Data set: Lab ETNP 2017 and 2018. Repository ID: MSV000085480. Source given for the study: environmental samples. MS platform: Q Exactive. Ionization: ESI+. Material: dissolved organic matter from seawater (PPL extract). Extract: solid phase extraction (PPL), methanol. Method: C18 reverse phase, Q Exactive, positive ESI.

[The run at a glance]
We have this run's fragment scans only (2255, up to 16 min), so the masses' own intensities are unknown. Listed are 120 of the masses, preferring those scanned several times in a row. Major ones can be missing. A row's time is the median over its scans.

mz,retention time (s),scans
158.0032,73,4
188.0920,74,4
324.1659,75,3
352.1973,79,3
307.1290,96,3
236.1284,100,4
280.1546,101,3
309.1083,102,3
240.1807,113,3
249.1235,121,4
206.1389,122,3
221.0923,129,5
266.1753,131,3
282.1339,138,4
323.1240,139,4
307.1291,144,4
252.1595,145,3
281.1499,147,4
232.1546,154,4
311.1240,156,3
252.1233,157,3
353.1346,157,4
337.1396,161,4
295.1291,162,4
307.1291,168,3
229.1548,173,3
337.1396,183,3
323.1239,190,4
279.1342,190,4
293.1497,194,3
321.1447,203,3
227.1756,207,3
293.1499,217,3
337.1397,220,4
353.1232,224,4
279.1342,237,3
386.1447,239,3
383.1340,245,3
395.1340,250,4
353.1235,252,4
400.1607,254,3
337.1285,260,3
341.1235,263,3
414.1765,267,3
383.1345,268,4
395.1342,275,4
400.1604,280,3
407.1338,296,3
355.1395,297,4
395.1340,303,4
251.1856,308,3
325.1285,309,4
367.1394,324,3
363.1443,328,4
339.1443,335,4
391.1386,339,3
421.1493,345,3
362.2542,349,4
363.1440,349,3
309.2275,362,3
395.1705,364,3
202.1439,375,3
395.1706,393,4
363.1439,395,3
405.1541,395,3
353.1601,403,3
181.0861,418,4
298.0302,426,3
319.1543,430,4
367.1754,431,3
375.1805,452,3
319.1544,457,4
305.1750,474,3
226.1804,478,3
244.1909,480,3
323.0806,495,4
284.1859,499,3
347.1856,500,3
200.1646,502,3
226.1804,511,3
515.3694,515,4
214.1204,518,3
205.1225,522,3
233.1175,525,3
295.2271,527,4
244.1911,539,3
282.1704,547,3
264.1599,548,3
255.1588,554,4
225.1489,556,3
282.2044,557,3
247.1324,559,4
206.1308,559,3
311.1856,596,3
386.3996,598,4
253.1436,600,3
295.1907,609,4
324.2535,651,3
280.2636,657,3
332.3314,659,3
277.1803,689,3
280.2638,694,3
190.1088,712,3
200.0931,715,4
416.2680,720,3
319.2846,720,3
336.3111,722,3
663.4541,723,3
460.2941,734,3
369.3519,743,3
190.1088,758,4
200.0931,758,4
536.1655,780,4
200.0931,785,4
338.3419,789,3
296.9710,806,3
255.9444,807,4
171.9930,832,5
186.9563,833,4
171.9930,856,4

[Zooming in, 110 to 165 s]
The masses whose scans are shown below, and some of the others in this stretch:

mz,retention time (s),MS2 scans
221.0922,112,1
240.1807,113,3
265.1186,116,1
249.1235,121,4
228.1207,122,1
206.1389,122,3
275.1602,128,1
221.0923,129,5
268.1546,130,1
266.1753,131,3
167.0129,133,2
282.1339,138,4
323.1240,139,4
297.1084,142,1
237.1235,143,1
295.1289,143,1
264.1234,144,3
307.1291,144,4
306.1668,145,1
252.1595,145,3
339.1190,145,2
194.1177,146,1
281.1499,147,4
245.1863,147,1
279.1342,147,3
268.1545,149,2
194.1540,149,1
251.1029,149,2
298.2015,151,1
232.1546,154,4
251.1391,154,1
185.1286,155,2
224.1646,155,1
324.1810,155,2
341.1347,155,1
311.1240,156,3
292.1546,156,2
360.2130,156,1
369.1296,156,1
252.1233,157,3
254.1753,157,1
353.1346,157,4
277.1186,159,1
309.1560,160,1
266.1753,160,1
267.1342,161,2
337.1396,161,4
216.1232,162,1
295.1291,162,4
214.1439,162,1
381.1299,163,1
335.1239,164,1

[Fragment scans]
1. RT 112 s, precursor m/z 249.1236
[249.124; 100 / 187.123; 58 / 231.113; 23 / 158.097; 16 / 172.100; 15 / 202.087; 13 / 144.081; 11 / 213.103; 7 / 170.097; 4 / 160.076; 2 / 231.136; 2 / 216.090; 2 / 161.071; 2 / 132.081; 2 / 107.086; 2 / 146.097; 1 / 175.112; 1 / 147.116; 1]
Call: Composition C13H17N2O3+; not identified further. Confidence 1.00.
Assigned peaks: 144.081 C10H10N+ | 158.097 C11H12N+ (loss of C2H5NO3) | 170.097 C12H12N+ (loss of CH5NO3) | 172.100 C11H12N2+• | 187.123 C12H15N2+ (loss of CH2O3) | 202.087 C12H12NO2+ (loss of CH5NO) | 213.103 C13H13N2O+ (loss of 2 H2O) | 231.113 C13H15N2O2+ (loss of H2O) | 249.124 C13H17N2O3+ precursor

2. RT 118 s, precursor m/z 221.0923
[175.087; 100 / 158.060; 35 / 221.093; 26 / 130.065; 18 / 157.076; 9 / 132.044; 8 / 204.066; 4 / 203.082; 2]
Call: Tentatively Oxindolylalanine, NC(CC1C(=O)Nc2ccccc21)C(=O)O (C11H12N2O3, [M+H]+). Confidence 0.64.
Assigned peaks: 130.065 C9H8N+ (loss of C2H5NO3) | 132.044 C8H6NO+ (loss of C3H7NO2) | 157.076 C10H9N2+ (loss of CH2O2 + H2O) | 158.060 C10H8NO+ (loss of CH5NO2) | 175.087 C10H11N2O+ (loss of CH2O2) | 221.093 C11H13N2O3+ precursor
Possible structures for C11H12N2O3 [M+H]+ (probability): Oxindolylalanine, NC(CC1C(=O)Nc2ccccc21)C(=O)O: 64% | O=C(O)C1CC2c3ccccc3NOC2N1: 4% | 2-(3-amino-2-oxo-3,4-dihydro-1H-quinolin-4-yl)acetic acid, NC1C(=O)Nc2ccccc2C1CC(=O)O: 4% | O=C(O)C1CC2(O)c3ccccc3NC2N1: 3% | something else: 25%

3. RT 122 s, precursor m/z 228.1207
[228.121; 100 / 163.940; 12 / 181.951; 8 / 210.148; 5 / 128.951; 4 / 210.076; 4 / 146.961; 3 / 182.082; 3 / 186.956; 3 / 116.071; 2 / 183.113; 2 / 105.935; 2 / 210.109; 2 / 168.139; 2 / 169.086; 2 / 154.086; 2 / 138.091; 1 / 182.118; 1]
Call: Composition C9H19NNaO4+; not identified further. This ion alone may not settle the call.

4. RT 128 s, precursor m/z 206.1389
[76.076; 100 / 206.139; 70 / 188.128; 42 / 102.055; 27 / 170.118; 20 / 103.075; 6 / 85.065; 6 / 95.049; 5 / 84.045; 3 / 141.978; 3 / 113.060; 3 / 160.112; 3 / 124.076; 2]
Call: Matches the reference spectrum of Dexpanthenol. Formula C9H19NO4, ion [M+H]+, structure C(CO)CNC(=O)C(O)C(C)(C)CO.
Assigned peaks: 76.076 C3H10NO+ | 84.045 C4H6NO+ | 85.065 C5H9O+ | 95.049 C6H7O+ | 102.055 C4H8NO2+ | 103.075 C5H11O2+ | 113.060 C6H9O2+ | 124.076 C7H10NO+ | 170.118 C9H16NO2+ (loss of 2 H2O) | 188.128 C9H18NO3+ (loss of H2O) | 206.139 C9H20NO4+ precursor

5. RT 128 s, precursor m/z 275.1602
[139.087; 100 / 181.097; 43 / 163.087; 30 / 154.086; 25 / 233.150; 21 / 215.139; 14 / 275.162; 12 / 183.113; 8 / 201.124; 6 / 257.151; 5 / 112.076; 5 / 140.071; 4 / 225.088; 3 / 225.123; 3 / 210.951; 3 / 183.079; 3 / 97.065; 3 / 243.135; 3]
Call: Composition C12H23N2O5+; not identified further. Confidence 0.95.
Assigned peaks: 112.076 C6H10NO+ | 139.087 C7H11N2O+ | 154.086 C8H12NO2+ | 163.087 C9H11N2O+ | 181.097 C9H13N2O2+ | 183.113 C9H15N2O2+ (loss of C3H8O3) | 201.124 C9H17N2O3+ (loss of C3H6O2) | 215.139 C10H19N2O3+ (loss of C2H4O2) | 233.150 C10H21N2O4+ (loss of C2H2O) | 257.151 C12H21N2O4+ (loss of H2O) | 275.162 C12H23N2O5+ precursor

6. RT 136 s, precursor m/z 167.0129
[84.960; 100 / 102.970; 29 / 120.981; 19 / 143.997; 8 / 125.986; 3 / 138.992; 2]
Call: Reads as inorganic or metal-containing ion. Confidence 0.80.

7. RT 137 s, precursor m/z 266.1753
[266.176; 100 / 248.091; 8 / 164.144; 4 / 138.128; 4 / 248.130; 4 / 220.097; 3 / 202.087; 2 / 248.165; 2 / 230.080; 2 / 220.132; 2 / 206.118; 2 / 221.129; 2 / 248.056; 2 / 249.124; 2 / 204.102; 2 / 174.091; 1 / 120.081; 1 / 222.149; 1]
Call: Composition C15H24NO3+; not identified further. A better scan would help confirm this.

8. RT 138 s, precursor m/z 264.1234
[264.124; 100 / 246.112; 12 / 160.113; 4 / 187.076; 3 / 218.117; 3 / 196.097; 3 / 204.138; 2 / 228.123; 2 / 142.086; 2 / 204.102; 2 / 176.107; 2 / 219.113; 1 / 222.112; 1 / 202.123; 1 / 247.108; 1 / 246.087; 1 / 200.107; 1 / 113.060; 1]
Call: Composition C14H18NO4+; not identified further. Confidence 0.99.
Assigned peaks: 113.060 C6H9O2+ | 142.086 C7H12NO2+ | 160.113 C11H14N+ | 176.107 C11H14NO+ (loss of C3H4O3) | 187.076 C12H11O2+ (loss of C2H7NO2) | 196.097 C10H14NO3+ (loss of C4H4O) | 200.107 C13H14NO+ (loss of CH2O2 + H2O) | 202.123 C13H16NO+ (loss of CH2O3) | 204.102 C12H14NO2+ (loss of C2H4O2) | 218.117 C13H16NO2+ (loss of CH2O2) | 222.112 C12H16NO3+ (loss of C2H2O) | 246.112 C14H16NO3+ (loss of H2O) | 264.124 C14H18NO4+ precursor

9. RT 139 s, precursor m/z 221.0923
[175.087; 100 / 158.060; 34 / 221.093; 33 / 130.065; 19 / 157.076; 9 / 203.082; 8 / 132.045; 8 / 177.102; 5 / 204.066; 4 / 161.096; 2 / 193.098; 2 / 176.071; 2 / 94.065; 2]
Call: Tentatively Oxindolylalanine, NC(CC1C(=O)Nc2ccccc21)C(=O)O (C11H12N2O3, [M+H]+). Confidence 0.64.
Assigned peaks: 130.065 C9H8N+ (loss of C2H5NO3) | 132.045 C8H6NO+ (loss of C3H7NO2) | 157.076 C10H9N2+ (loss of CH2O2 + H2O) | 158.060 C10H8NO+ (loss of CH5NO2) | 175.087 C10H11N2O+ (loss of CH2O2) | 177.102 C10H13N2O+ (loss of CO2) | 203.082 C11H11N2O2+ (loss of H2O) | 221.093 C11H13N2O3+ precursor
Possible structures for C11H12N2O3 [M+H]+ (probability): Oxindolylalanine, NC(CC1C(=O)Nc2ccccc21)C(=O)O: 64% | O=C(O)C1CC2c3ccccc3NOC2N1: 4% | 2-(3-amino-2-oxo-3,4-dihydro-1H-quinolin-4-yl)acetic acid, NC1C(=O)Nc2ccccc2C1CC(=O)O: 4% | O=C(O)C1CC2(O)c3ccccc3NC2N1: 3% | something else: 25%

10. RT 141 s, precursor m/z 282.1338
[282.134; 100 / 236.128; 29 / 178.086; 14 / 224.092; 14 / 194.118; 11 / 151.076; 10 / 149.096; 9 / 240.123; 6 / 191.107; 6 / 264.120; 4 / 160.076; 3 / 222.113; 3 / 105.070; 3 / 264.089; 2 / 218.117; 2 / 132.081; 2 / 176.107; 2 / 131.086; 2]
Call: Likely formula C14H19NO5 ([M+H]+, ion C14H20NO5+). Confidence 0.96.
Assigned peaks: 105.070 C8H9+ | 131.086 C10H11+ | 132.081 C9H10N+ | 149.096 C10H13O+ | 151.076 C9H11O2+ | 160.076 C10H10NO+ | 176.107 C11H14NO+ | 178.086 C10H12NO2+ | 191.107 C12H15O2+ (loss of C2H5NO3) | 194.118 C11H16NO2+ (loss of C3H4O3) | 218.117 C13H16NO2+ (loss of CH2O2 + H2O) | 222.113 C12H16NO3+ (loss of C2H4O2) | 224.092 C11H14NO4+ (loss of C3H6O) | 236.128 C13H18NO3+ (loss of CH2O2) | 240.123 C12H18NO4+ (loss of C2H2O) | 282.134 C14H20NO5+ precursor
Possible structures for C14H19NO5 [M+H]+ (probability): CC(=O)C=CC=C(C)C1CNC(C(=O)O)C1CC(=O)O (in silico): 22% | something else: 78%

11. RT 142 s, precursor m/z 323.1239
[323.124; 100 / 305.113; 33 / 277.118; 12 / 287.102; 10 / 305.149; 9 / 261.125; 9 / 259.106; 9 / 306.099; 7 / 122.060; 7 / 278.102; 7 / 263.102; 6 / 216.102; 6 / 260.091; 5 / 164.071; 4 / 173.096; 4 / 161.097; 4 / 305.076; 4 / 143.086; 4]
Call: Composition C15H19N2O6+; not identified further. Confidence 0.99.
Assigned peaks: 122.060 C7H8NO+ | 143.086 C11H11+ | 161.097 C11H13O+ | 164.071 C9H10NO2+ | 173.096 C12H13O+ | 216.102 C13H14NO2+ | 259.106 C11H17NO6+• | 260.091 C14H14NO4+ (loss of CH5NO2) | 263.102 C13H15N2O4+ (loss of C2H4O2) | 277.118 C14H17N2O4+ (loss of CH2O2) | 278.102 C14H16NO5+ (loss of CH3NO) | 305.113 C15H17N2O5+ (loss of H2O) | 323.124 C15H19N2O6+ precursor

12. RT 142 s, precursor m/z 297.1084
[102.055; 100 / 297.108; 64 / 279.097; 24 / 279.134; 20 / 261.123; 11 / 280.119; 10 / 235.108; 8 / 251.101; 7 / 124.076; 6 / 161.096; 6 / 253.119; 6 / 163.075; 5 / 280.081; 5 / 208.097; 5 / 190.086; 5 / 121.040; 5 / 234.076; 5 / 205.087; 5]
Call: Likely formula C13H16N2O6 ([M+H]+, ion C13H17N2O6+). Confidence 0.85.
Assigned peaks: 102.055 C4H8NO2+ | 121.040 C6H5N2O+ | 124.076 C7H10NO+ | 161.096 C11H13O+ | 163.075 C10H11O2+ | 190.086 C11H12NO2+ | 205.087 C12H13O3+ (loss of CH4N2O3) | 208.097 C11H14NO3+ (loss of C2H3NO3) | 234.076 C12H12NO4+ (loss of CH5NO2) | 235.108 C12H15N2O3+ (loss of CH2O3) | 253.119 C12H17N2O4+ (loss of CO2) | 279.097 C13H15N2O5+ (loss of H2O) | 297.108 C13H17N2O6+ precursor

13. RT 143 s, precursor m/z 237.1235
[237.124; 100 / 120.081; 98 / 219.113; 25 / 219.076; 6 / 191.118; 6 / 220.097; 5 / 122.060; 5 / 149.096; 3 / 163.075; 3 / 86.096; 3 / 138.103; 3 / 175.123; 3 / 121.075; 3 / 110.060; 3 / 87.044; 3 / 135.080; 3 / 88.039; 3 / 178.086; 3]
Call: Likely formula C12H16N2O3 ([M+H]+, ion C12H17N2O3+). Confidence 0.93.
Assigned peaks: 120.081 C8H10N+ | 122.060 C7H8NO+ | 191.118 C11H15N2O+ (loss of CH2O2) | 219.113 C12H15N2O2+ (loss of H2O) | 220.097 C12H14NO3+ (loss of NH3) | 237.124 C12H17N2O3+ precursor

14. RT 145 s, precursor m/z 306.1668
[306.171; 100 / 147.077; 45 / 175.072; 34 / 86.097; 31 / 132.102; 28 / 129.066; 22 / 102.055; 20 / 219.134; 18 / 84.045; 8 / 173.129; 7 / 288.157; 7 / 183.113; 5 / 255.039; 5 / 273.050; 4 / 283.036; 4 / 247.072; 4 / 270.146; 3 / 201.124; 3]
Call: Ranked ion formulas (unconfirmed): C12H24N3O6+, score 0.55. If right, neutral C12H23N3O6, [M+H]+. Under C12H24N3O6+: assigned ions: 219.134 C9H19N2O4+, 201.124 C9H17N2O3+, 183.113 C9H15N2O2+, 175.072 C6H11N2O4+, 173.129 C8H17N2O2+, 147.077 C5H11N2O3+, 132.102 C6H14NO2+, 129.066 C5H9N2O2+, 102.055 C4H8NO2+, 86.097 C5H12N+, 84.045 C4H6NO+. Precursor loses H2O to 288.157.

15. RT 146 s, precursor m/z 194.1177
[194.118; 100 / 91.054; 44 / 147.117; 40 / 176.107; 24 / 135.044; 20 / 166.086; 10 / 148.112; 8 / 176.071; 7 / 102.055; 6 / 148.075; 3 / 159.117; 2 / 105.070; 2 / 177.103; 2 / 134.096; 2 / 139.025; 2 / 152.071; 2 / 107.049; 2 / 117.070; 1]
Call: Composition C11H16NO2+; not identified further. Confidence 0.99.
Assigned peaks: 91.054 C7H7+ | 102.055 C4H8NO2+ (loss of C7H8) | 105.070 C8H9+ (loss of C3H7NO2) | 135.044 C8H7O2+ (loss of C3H9N) | 148.075 C9H10NO+ (loss of C2H6O) | 148.112 C10H14N+ (loss of CH2O2) | 166.086 C9H12NO2+ (loss of C2H4) | 176.107 C11H14NO+ (loss of H2O) | 194.118 C11H16NO2+ precursor

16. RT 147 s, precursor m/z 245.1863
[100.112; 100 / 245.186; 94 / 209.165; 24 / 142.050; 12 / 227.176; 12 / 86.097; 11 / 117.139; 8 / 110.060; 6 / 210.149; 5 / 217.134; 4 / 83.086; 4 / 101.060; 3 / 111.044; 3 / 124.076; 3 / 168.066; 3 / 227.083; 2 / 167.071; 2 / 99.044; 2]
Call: Likely formula C12H24N2O3 ([M+H]+, ion C12H25N2O3+). Confidence 0.94.
Assigned peaks: 86.097 C5H12N+ | 100.112 C6H14N+ | 110.060 C6H8NO+ | 117.139 C6H17N2+ | 209.165 C12H21N2O+ (loss of 2 H2O) | 210.149 C12H20NO2+ (loss of H2O + NH3) | 227.176 C12H23N2O2+ (loss of H2O) | 245.186 C12H25N2O3+ precursor
Possible structures for C12H24N2O3 [M+H]+ (probability): 6-(6-aminohexylamino)-6-oxohexanoic acid, NCCCCCCNC(=O)CCCCC(=O)O (in silico): 22% | something else: 78%

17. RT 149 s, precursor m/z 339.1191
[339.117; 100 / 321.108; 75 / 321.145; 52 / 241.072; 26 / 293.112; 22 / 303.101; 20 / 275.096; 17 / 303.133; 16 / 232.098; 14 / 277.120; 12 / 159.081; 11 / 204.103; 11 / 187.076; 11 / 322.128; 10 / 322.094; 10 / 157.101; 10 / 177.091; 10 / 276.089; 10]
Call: Precursor loses NH3 to 322.094, H2O to 321.108. By mass alone: 157.101 C12H13+.

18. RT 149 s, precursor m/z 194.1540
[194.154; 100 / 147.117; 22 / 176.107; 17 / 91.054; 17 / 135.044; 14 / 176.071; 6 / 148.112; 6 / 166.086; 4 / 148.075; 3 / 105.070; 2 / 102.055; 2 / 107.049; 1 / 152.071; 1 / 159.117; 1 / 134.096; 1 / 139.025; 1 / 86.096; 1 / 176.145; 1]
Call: Likely formula C12H19NO ([M+H]+, ion C12H20NO+). Confidence 0.89.
Assigned peaks: 91.054 C7H7+ | 105.070 C8H9+ (loss of C4H11NO) | 107.049 C7H7O+ (loss of C5H13N) | 134.096 C9H12N+ (loss of C3H8O) | 147.117 C11H15+ (loss of CH5NO) | 148.112 C10H14N+ (loss of C2H6O) | 159.117 C12H15+ (loss of H2O + NH3) | 194.154 C12H20NO+ precursor

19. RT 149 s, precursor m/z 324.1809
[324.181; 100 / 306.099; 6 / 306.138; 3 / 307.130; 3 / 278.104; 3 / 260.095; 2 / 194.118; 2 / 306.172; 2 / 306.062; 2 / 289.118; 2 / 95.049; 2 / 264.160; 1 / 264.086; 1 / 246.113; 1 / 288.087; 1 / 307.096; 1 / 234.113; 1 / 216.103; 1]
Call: Ion formula probably C17H26NO5+. A better scan would help confirm this.

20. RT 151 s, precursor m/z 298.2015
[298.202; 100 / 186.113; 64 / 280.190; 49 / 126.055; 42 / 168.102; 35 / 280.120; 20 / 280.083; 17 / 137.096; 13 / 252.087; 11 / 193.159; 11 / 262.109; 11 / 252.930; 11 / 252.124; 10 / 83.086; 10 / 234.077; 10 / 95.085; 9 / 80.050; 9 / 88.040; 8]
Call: Composition C16H28NO4+; not identified further. Confidence 1.00.
Assigned peaks: 80.050 C5H6N+ | 83.086 C6H11+ | 88.040 C3H6NO2+ | 95.085 C7H11+ | 126.055 C6H8NO2+ | 137.096 C9H13O+ | 168.102 C9H14NO2+ | 186.113 C9H16NO3+ | 193.159 C13H21O+ | 280.190 C16H26NO3+ (loss of H2O) | 298.202 C16H28NO4+ precursor

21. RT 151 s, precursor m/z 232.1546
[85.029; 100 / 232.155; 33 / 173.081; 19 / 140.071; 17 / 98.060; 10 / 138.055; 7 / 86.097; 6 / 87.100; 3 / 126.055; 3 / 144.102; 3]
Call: [M+H]+ of CAR 4:0, C11H21NO4 (rule-based lipid annotation).
Assigned peaks: 85.029 C4H5O2+ | 86.097 C5H12N+ | 98.060 C5H8NO+ | 173.081 C8H13O4+ (loss of C3H9N) | 232.155 C11H22NO4+ precursor

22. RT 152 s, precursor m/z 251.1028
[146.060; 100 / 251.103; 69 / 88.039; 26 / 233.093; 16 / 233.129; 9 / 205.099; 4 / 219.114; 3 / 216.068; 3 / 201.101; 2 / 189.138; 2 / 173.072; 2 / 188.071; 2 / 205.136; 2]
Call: Likely formula C12H14N2O4 ([M+H]+, ion C12H15N2O4+). Confidence 0.78.
Assigned peaks: 88.039 C3H6NO2+ | 146.060 C9H8NO+ | 233.093 C12H13N2O3+ (loss of H2O) | 251.103 C12H15N2O4+ precursor
Possible structures for C12H14N2O4 [M+H]+ (probability): COC(=O)C(N)CC1(O)C(=O)Nc2ccccc21 (in silico): 10% | something else: 90%

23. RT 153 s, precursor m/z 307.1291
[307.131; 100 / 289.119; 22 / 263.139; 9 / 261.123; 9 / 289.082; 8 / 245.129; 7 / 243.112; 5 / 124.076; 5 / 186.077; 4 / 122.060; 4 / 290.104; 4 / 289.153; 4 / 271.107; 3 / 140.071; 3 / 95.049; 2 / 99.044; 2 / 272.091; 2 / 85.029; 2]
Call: Composition C15H19N2O5+; not identified further. Confidence 1.00.
Assigned peaks: 85.029 C4H5O2+ | 95.049 C6H7O+ | 99.044 C5H7O2+ | 122.060 C7H8NO+ | 124.076 C7H10NO+ | 140.071 C7H10NO2+ | 186.077 C8H12NO4+ | 245.129 C14H17N2O2+ (loss of CH2O3) | 261.123 C14H17N2O3+ (loss of CH2O2) | 263.139 C14H19N2O3+ (loss of CO2) | 271.107 C15H15N2O3+ (loss of 2 H2O) | 289.119 C15H17N2O4+ (loss of H2O) | 307.131 C15H19N2O5+ precursor

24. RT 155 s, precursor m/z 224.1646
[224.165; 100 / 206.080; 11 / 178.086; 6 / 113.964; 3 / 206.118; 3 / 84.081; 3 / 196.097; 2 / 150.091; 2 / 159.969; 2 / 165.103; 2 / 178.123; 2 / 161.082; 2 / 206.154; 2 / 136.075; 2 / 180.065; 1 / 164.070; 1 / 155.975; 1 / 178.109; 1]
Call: Ion formula probably C13H22NO2+.

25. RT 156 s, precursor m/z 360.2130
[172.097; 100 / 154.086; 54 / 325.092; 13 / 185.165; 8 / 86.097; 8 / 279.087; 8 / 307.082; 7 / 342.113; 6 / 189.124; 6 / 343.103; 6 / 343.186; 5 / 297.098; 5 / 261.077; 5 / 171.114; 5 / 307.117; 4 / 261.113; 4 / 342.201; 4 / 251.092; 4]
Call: Ion formula probably C16H30N3O6+. Confidence 0.81.
Assigned peaks: 86.097 C5H12N+ | 154.086 C8H12NO2+ | 171.114 C8H15N2O2+ | 172.097 C8H14NO3+ | 185.165 C10H21N2O+ | 189.124 C8H17N2O3+ | 343.186 C16H27N2O6+ (loss of NH3)

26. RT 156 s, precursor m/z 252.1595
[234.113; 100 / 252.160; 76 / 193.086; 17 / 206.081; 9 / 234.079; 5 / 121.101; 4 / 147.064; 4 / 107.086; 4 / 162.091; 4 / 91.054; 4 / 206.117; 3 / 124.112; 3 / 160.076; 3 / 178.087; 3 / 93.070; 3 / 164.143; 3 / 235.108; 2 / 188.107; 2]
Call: Ion formula probably C14H22NO3+.

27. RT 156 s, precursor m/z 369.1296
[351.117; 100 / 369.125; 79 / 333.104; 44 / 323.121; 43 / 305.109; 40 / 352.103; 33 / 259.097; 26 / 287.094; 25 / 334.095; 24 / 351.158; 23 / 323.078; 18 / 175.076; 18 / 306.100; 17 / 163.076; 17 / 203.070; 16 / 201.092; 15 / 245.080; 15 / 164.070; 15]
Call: Precursor loses NH3 to 352.103.

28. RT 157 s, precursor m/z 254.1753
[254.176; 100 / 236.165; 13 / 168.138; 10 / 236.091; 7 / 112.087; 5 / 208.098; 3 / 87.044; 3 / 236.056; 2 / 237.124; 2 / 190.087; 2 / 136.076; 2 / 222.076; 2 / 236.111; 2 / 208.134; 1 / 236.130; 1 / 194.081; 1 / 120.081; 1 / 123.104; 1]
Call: Ion formula probably C14H24NO3+. Confidence 0.89.
Assigned peaks: 87.044 C4H7O2+ | 120.081 C8H10N+ | 136.076 C8H10NO+ | 168.138 C10H18NO+ (loss of C4H6O2) | 208.134 C12H18NO2+ (loss of C2H6O) | 236.165 C14H22NO2+ (loss of H2O) | 254.176 C14H24NO3+ precursor

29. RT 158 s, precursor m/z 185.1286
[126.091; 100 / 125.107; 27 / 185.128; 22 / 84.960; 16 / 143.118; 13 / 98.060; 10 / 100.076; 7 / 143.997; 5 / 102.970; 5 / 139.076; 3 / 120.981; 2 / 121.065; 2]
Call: Likely formula C9H16N2O2 ([M+H]+, ion C9H17N2O2+). Confidence 0.76.
Assigned peaks: 98.060 C5H8NO+ (loss of C4H9NO) | 100.076 C5H10NO+ (loss of C4H7NO) | 125.107 C7H13N2+ (loss of C2H4O2) | 126.091 C7H12NO+ (loss of C2H5NO) | 143.118 C7H15N2O+ (loss of C2H2O) | 185.128 C9H17N2O2+ precursor
Possible structures for C9H16N2O2 [M+H]+ (probability): N-[3-(2-oxopyrrolidin-1-yl)propyl]acetamide, CC(=O)NCCCN1CCCC1=O: 41% | something else: 59%

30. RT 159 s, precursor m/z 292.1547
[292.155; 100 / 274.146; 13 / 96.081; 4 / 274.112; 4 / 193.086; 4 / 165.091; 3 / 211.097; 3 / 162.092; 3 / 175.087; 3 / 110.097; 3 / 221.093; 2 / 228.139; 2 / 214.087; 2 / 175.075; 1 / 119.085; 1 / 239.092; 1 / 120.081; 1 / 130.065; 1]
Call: Likely formula C16H21NO4 ([M+H]+, ion C16H22NO4+). Confidence 0.77.
Assigned peaks: 96.081 C6H10N+ | 110.097 C7H12N+ | 119.085 C9H11+ | 120.081 C8H10N+ | 130.065 C9H8N+ | 162.092 C10H12NO+ | 165.091 C10H13O2+ | 175.075 C11H11O2+ | 193.086 C11H13O3+ (loss of C5H9NO) | 211.097 C11H15O4+ (loss of C5H7N) | 214.087 C13H12NO2+ | 228.139 C15H18NO+ (loss of CH2O2 + H2O) | 292.155 C16H22NO4+ precursor
Possible structures for C16H21NO4 [M+H]+ (probability): O=C1CC2CC3C(=O)C4(O)N5CCCC13C4(C2)C(O)CC5: 15% | O=C1C=C2C(O)(CCCN3CCC4=CCC(O)CC423)CO1: 6% | something else: 79%

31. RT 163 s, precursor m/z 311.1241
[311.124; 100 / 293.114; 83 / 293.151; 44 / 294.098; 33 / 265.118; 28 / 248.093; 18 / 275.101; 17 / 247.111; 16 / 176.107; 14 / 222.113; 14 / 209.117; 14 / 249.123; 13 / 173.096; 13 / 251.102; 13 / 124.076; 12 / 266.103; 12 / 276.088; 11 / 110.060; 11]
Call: Likely formula C14H18N2O6 ([M+H]+, ion C14H19N2O6+). Confidence 0.84.
Assigned peaks: 110.060 C6H8NO+ | 124.076 C7H10NO+ | 173.096 C12H13O+ | 176.107 C11H14NO+ | 209.117 C12H17O3+ | 222.113 C12H16NO3+ (loss of C2H3NO3) | 248.093 C13H14NO4+ (loss of CH5NO2) | 249.123 C13H17N2O3+ (loss of CH2O3) | 265.118 C13H17N2O4+ (loss of CH2O2) | 266.103 C13H16NO5+ (loss of CH3NO) | 276.088 C14H14NO5+ (loss of H2O + NH3) | 293.114 C14H17N2O5+ (loss of H2O) | 294.098 C14H16NO6+ (loss of NH3) | 311.124 C14H19N2O6+ precursor

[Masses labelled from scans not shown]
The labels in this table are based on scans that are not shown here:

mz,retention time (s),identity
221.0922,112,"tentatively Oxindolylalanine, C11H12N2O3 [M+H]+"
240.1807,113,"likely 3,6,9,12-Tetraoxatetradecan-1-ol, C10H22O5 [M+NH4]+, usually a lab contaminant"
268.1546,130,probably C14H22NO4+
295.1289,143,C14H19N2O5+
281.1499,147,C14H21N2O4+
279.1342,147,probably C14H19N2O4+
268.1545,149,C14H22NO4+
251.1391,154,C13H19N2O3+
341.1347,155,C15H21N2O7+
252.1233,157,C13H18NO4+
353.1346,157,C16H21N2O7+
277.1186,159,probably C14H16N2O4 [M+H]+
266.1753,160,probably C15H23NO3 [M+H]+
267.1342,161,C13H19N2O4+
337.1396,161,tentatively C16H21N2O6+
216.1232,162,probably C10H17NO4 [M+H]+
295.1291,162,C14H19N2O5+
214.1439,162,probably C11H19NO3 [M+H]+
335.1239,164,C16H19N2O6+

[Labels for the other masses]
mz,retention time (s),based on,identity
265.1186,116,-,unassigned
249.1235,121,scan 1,C13H17N2O3+
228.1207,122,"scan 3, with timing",probably [M+Na]+ of the molecule that gives 206.1389 (putatively Dexpanthenol)
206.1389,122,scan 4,"putatively Dexpanthenol, C9H19NO4 [M+H]+"
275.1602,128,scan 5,C12H23N2O5+
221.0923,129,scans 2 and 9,"tentatively Oxindolylalanine, C11H12N2O3 [M+H]+"
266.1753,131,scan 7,probably C15H24NO3+
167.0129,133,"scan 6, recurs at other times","probably an inorganic or metal-containing ion (perhaps background, or a peak's tail)"
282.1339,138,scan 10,probably C14H19NO5 [M+H]+
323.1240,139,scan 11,C15H19N2O6+
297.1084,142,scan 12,probably C13H16N2O6 [M+H]+
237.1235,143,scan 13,probably C12H16N2O3 [M+H]+
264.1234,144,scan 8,C14H18NO4+
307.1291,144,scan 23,C15H19N2O5+
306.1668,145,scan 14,unassigned
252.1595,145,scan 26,tentatively C14H22NO3+
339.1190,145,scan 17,unassigned
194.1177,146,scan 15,C11H16NO2+
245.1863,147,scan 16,probably C12H24N2O3 [M+H]+
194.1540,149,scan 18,probably C12H19NO [M+H]+
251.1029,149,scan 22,probably C12H14N2O4 [M+H]+
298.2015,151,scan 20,C16H28NO4+
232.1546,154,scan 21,"CAR 4:0, C11H21NO4 [M+H]+"
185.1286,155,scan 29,probably C9H16N2O2 [M+H]+
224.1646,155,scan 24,tentatively C13H22NO2+
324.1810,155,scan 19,tentatively C17H26NO5+
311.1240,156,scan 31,probably C14H18N2O6 [M+H]+
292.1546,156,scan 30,probably C16H21NO4 [M+H]+
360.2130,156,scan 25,tentatively C16H30N3O6+
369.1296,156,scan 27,unassigned
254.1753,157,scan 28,tentatively C14H24NO3+
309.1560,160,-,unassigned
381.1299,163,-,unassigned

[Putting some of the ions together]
- At 122 s, 2 masses probably come from one molecule, putatively Dexpanthenol (C9H19NO4): 206.1389 [M+H]+ and 228.1207 [M+Na]+.